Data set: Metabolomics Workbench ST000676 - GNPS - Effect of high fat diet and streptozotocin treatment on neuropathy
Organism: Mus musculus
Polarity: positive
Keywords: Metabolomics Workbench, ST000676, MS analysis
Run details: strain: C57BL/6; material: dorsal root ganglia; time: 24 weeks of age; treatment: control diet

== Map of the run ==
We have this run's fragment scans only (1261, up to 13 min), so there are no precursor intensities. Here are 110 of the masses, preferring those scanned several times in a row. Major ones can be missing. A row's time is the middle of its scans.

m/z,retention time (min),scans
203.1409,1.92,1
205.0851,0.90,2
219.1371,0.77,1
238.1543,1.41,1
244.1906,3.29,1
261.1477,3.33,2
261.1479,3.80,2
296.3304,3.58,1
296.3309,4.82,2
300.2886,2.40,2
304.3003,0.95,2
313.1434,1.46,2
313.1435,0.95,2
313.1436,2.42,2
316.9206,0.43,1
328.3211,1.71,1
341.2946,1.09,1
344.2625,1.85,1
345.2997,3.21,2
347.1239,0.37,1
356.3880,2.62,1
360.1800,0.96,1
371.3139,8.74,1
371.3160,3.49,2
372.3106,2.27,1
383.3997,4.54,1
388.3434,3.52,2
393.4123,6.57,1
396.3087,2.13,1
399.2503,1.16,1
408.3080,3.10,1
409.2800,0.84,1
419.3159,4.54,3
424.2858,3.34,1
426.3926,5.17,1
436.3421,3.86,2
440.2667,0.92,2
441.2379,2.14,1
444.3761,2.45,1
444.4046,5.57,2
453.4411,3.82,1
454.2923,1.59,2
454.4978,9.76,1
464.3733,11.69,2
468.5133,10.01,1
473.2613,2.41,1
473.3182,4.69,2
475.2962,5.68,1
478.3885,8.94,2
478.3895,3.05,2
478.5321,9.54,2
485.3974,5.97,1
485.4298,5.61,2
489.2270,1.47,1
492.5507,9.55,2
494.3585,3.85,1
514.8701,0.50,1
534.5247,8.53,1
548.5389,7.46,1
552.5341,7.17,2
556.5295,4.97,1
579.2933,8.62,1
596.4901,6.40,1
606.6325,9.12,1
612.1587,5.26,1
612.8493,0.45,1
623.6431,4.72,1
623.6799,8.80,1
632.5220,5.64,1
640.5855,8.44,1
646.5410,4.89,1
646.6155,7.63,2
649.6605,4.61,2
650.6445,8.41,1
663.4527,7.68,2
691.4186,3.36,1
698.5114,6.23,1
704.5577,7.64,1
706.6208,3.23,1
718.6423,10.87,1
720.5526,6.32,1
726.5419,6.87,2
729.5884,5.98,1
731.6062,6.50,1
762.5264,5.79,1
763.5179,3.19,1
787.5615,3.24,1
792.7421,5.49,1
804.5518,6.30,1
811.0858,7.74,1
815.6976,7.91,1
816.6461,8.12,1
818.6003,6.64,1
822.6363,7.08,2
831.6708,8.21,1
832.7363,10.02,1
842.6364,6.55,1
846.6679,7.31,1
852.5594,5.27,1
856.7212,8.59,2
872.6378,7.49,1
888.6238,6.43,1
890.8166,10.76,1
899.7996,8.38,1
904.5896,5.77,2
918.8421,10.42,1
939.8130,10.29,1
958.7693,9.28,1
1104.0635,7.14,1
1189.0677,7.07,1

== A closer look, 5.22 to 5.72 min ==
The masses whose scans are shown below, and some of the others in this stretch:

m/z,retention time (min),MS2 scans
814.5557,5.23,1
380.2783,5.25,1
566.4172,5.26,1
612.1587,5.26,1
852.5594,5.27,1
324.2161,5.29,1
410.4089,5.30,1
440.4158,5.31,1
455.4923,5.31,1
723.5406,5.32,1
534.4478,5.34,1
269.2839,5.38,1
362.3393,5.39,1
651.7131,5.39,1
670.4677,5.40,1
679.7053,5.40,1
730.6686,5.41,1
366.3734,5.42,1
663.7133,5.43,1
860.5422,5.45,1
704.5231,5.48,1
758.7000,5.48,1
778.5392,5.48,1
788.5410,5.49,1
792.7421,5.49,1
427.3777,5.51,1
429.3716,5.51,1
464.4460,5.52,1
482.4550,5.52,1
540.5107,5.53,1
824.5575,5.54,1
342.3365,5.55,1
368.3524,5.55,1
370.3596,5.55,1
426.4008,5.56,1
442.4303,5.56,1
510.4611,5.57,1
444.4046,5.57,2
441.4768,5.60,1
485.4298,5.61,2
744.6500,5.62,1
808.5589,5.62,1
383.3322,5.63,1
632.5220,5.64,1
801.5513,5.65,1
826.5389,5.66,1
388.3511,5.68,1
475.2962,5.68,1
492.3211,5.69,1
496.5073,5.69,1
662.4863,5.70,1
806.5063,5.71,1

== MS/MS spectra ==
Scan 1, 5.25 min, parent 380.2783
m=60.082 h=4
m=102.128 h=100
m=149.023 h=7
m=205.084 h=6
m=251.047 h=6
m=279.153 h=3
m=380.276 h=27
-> Formula candidates: C22H38NO4+ 0.66. Assuming C22H38NO4+: fragment formulas: 149.023 C8H5O3+, 102.128 C6H16N+.

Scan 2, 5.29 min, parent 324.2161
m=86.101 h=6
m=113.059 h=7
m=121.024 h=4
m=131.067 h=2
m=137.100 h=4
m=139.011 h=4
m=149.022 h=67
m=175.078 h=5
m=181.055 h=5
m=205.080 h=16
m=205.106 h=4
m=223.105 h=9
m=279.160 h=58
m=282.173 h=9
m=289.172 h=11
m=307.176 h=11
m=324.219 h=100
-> Tentative composition C18H30NO4+. This scan alone may not settle the call.

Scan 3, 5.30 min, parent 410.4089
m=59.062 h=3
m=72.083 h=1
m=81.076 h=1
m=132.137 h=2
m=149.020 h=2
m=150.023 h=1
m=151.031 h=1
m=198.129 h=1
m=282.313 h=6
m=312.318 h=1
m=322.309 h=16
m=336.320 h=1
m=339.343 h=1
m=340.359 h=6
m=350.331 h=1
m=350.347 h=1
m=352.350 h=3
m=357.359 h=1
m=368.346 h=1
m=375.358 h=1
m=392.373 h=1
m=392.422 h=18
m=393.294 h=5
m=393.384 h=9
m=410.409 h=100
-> Likely formula C25H51N3O ([M+H]+, ion C25H52N3O+).

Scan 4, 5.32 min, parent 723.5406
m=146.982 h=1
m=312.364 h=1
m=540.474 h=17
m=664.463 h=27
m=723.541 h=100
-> Ion formula C39H77N2NaO6P+; adduct and structure open. This scan alone may not settle the call.

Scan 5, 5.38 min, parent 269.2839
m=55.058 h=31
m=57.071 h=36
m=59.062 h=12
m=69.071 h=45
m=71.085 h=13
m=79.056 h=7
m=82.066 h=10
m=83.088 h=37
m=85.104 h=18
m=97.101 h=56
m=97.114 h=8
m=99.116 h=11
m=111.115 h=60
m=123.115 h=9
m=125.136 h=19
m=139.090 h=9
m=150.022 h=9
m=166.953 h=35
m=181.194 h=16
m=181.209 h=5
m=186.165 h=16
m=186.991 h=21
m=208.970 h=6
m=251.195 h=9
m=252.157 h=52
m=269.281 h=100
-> Tentative composition C18H37O+. This scan alone may not settle the call.

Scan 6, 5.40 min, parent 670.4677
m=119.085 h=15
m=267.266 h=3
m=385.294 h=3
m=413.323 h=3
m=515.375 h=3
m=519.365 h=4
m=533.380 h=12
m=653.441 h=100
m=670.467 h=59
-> Likely formula C40H60O7 ([M+NH4]+, ion C40H64NO7+).
Peak assignments:
  119.085 C9H11+
  533.380 C32H53O6+
  653.441 C40H61O7+ (NH3 lost)
  670.467 C40H64NO7+ (precursor)

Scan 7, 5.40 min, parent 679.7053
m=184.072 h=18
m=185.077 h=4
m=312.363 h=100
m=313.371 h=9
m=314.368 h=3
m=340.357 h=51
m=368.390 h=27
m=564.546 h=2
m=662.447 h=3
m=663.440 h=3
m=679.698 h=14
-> The ion at 340.357 would be the monomer if this is a proton-bound dimer. Formula candidates: C44H91N2O2+ 0.42.

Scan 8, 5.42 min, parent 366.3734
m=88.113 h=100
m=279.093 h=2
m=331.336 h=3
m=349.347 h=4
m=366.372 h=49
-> Ion formula C24H48NO+; adduct and structure open. This scan alone may not settle the call.

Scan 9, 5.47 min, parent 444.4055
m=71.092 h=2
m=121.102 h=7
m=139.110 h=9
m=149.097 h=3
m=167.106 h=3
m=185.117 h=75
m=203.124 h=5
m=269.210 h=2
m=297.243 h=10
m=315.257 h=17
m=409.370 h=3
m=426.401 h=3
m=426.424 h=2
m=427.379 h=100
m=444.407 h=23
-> Tentative composition C26H54NO4+. This ion alone may not settle the call.
Peak assignments:
  185.117 C10H17O3+
  427.379 C26H51O4+ (NH3 lost)
  444.407 C26H54NO4+ (precursor)

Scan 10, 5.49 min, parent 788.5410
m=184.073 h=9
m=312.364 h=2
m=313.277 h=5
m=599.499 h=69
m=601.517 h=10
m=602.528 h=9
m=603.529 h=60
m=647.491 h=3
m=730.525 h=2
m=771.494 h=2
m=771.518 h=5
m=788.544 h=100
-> Likely formula C42H75O10P ([M+NH4]+, ion C42H79NO10P+). Class: Glycerophospholipids. This scan alone may not settle the call.
Peak assignments:
  184.073 C5H15NO4P+
  599.499 C39H67O4+
  601.517 C39H69O4+
  602.528 C35H73NO4P+
  647.491 C39H67O7+
  771.518 C42H76O10P+ (NH3 lost)
  788.544 C42H79NO10P+ (precursor)

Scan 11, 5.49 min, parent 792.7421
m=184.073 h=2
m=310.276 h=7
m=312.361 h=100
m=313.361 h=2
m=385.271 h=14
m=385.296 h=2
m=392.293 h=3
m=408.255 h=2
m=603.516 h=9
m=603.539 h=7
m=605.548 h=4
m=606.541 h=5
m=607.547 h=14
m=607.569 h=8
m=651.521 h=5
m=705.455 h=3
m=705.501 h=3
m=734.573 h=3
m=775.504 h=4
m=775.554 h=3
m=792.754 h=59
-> Tentative composition C50H98NO5+. This scan alone may not settle the call.
Peak assignments:
  312.361 C21H46N+
  605.548 C39H73O4+
  606.541 C38H72NO4+
  607.569 C39H75O4+

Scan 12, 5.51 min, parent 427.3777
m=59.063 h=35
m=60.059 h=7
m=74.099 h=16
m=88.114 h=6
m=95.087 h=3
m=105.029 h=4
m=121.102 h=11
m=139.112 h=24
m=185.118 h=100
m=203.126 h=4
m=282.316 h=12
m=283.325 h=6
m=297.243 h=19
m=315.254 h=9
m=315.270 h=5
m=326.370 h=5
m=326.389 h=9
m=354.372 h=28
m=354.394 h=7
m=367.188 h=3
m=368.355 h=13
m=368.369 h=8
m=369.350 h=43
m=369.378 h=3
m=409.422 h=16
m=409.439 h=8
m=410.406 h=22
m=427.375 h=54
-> Likely formula C26H50O4 ([M+H]+, ion C26H51O4+).

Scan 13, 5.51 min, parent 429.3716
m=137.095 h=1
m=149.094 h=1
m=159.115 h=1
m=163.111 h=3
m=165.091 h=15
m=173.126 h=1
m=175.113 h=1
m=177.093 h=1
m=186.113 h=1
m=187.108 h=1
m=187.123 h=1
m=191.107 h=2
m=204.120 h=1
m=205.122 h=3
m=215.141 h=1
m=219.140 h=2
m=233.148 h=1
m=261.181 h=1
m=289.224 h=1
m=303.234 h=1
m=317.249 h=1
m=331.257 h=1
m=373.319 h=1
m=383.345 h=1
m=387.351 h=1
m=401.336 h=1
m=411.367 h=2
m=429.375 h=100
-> Ion formula C29H49O2+; adduct and structure open. Class: Prenol lipids. This scan alone may not settle the call.
Peak assignments:
  137.095 C9H13O+
  163.111 C11H15O+
  165.091 C10H13O2+
  175.113 C12H15O+
  191.107 C12H15O2+
  205.122 C13H17O2+
  317.249 C21H33O2+
  429.375 C29H49O2+ (precursor)
Ranked candidates for C29H48O2 [M+H]+:
  Cc1c(C)c2c(c(C)c1O)C=CC(C)(CCCC(C)CCCC(C)CCCC(C)C)O2, p=0.24
  C=C(C)C(CCC(C)CCCC(C)C)CCC1(C)CCc2c(C)c(O)c(C)c(C)c2O1, p=0.04
  not listed, p=0.72

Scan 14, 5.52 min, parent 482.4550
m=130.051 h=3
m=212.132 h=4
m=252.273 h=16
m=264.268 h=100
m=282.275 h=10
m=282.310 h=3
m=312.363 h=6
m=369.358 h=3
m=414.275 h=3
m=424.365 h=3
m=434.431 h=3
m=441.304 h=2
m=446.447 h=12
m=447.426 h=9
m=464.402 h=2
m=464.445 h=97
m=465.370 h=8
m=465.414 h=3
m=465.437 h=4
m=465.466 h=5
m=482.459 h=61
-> A weak lead: Cer 30:1;O2, C30H59NO3, [M+H]+. This scan alone may not settle the call.
Peak assignments:
  264.268 C18H34N+
  312.363 C21H46N+
  464.445 C30H58NO2+ (H2O lost)
  482.459 C30H60NO3+ (precursor)

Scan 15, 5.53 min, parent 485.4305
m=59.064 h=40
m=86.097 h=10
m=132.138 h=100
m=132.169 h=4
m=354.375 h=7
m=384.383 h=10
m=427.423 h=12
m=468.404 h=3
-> By mass alone: 132.138 C7H18NO+, 86.097 C5H12N+.

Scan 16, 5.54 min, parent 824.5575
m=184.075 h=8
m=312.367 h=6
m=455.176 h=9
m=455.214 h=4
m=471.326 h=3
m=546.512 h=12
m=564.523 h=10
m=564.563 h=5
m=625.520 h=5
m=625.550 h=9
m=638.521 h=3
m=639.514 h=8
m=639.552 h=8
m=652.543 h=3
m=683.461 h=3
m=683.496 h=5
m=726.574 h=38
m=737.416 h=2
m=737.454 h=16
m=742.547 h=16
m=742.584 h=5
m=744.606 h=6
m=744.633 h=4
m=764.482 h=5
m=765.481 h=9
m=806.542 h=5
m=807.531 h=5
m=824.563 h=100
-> Mass differences fit NH3 to 807.531, C3H9N to 765.481.

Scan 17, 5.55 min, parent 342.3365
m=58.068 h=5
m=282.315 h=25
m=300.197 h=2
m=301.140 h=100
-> Tentative composition C21H44NO2+.

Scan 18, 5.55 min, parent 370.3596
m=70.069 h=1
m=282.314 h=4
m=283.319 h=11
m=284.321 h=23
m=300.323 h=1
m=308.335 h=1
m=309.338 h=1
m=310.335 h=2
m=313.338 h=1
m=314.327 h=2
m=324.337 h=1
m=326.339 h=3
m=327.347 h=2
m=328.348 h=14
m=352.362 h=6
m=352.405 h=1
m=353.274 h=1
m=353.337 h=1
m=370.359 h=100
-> Tentative composition C23H46NO2+. The selected precursor is its M+2 isotope peak.

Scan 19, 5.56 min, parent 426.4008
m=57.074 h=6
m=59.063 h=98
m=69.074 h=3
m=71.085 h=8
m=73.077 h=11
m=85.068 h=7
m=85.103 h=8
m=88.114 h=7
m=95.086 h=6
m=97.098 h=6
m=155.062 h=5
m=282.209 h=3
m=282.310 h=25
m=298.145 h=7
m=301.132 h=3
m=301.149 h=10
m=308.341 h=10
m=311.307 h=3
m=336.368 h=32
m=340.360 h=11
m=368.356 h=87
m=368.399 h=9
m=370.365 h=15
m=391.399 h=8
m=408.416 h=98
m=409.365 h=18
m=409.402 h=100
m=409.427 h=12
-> By mass alone: 95.086 C7H11+, 73.077 C3H9N2+, 71.085 C5H11+.

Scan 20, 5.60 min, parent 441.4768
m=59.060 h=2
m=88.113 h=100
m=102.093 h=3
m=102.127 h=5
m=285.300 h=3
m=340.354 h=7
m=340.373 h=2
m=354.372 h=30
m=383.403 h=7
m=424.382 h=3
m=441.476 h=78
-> Formula candidates: C28H61N2O+ 0.61. The first would be C28H60N2O as [M+H]+. Assuming C28H61N2O+: fragment formulas: 354.372 C23H48NO+, 102.127 C6H16N+, 88.113 C5H14N+.

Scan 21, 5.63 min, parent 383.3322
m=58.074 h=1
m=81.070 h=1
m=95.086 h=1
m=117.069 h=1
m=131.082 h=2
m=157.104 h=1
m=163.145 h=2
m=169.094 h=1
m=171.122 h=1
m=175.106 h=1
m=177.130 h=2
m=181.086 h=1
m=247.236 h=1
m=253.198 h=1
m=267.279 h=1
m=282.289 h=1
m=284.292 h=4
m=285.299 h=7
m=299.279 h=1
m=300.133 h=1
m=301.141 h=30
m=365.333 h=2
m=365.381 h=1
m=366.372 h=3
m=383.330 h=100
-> Tentative composition C27H43O+. The call may need more than this one scan.

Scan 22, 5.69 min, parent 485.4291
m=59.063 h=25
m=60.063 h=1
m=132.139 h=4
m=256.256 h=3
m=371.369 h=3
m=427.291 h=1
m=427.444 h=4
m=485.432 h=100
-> Tentative composition C28H57N2O4+. This ion alone may not settle the call.

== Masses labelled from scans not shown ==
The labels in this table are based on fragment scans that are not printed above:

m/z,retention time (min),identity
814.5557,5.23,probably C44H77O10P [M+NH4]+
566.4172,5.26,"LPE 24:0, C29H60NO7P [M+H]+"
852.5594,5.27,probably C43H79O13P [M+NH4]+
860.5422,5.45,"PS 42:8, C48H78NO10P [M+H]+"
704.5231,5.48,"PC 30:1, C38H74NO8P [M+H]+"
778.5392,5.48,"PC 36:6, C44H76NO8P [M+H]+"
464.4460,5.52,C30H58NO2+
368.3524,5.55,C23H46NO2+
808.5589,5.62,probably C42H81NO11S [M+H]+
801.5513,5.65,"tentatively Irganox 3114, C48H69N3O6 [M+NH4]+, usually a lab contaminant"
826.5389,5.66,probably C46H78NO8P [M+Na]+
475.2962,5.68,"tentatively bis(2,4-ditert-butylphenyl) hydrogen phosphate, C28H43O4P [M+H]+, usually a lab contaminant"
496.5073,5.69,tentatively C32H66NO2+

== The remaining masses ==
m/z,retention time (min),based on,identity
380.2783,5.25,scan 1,not assigned
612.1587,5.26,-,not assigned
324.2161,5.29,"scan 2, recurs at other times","tentatively C18H30NO4+ (perhaps background, or a peak's tail)"
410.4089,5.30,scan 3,probably C25H51N3O [M+H]+
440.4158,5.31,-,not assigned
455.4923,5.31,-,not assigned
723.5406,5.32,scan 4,probably C39H77N2NaO6P+
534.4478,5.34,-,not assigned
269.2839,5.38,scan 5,tentatively C18H37O+
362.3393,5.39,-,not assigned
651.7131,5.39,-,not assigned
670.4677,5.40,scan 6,probably C40H60O7 [M+NH4]+
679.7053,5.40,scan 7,not assigned
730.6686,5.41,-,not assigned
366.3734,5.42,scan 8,probably C24H48NO+
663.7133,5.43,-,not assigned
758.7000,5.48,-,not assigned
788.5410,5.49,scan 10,probably C42H75O10P [M+NH4]+
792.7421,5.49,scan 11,tentatively C50H98NO5+
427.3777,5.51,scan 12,probably C26H50O4 [M+H]+
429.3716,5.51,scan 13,probably C29H49O2+
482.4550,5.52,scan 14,"tentatively Cer 30:1;O2, C30H59NO3 [M+H]+"
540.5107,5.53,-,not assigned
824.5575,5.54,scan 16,not assigned
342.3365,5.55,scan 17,tentatively C21H44NO2+
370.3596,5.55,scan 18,perhaps an isotope peak of C23H46NO2+
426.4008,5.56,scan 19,not assigned
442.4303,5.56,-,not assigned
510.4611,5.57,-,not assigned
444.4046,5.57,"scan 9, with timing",probably [M+NH4]+ of the molecule that gives 427.3777 (C26H50O4)
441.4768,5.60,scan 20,not assigned
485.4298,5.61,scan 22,tentatively C28H57N2O4+
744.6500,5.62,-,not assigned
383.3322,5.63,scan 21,tentatively C27H43O+
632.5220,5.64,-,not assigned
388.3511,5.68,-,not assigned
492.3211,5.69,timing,"probably [M+NH4]+ of the molecule that gives 475.2962 (C28H43O4P), usually a lab contaminant"
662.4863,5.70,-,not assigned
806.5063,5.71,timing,"probably [M+Na]+ of the molecule that gives 801.5513 (tentatively Irganox 3114), usually a lab contaminant"

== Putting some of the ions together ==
- At 5.51 min, 2 masses probably come from one molecule, C26H50O4: 427.3777 [M+H]+ and 444.4046 [M+NH4]+.
- At 5.65 min, 2 masses probably come from one molecule, tentatively Irganox 3114 (C48H69N3O6), usually a lab contaminant: 801.5513 [M+NH4]+ and 806.5063 [M+Na]+.
- At 5.68 min, 2 masses probably come from one molecule, tentatively bis(2,4-ditert-butylphenyl) hydrogen phosphate (C28H43O4P), usually a lab contaminant: 475.2962 [M+H]+ and 492.3211 [M+NH4]+.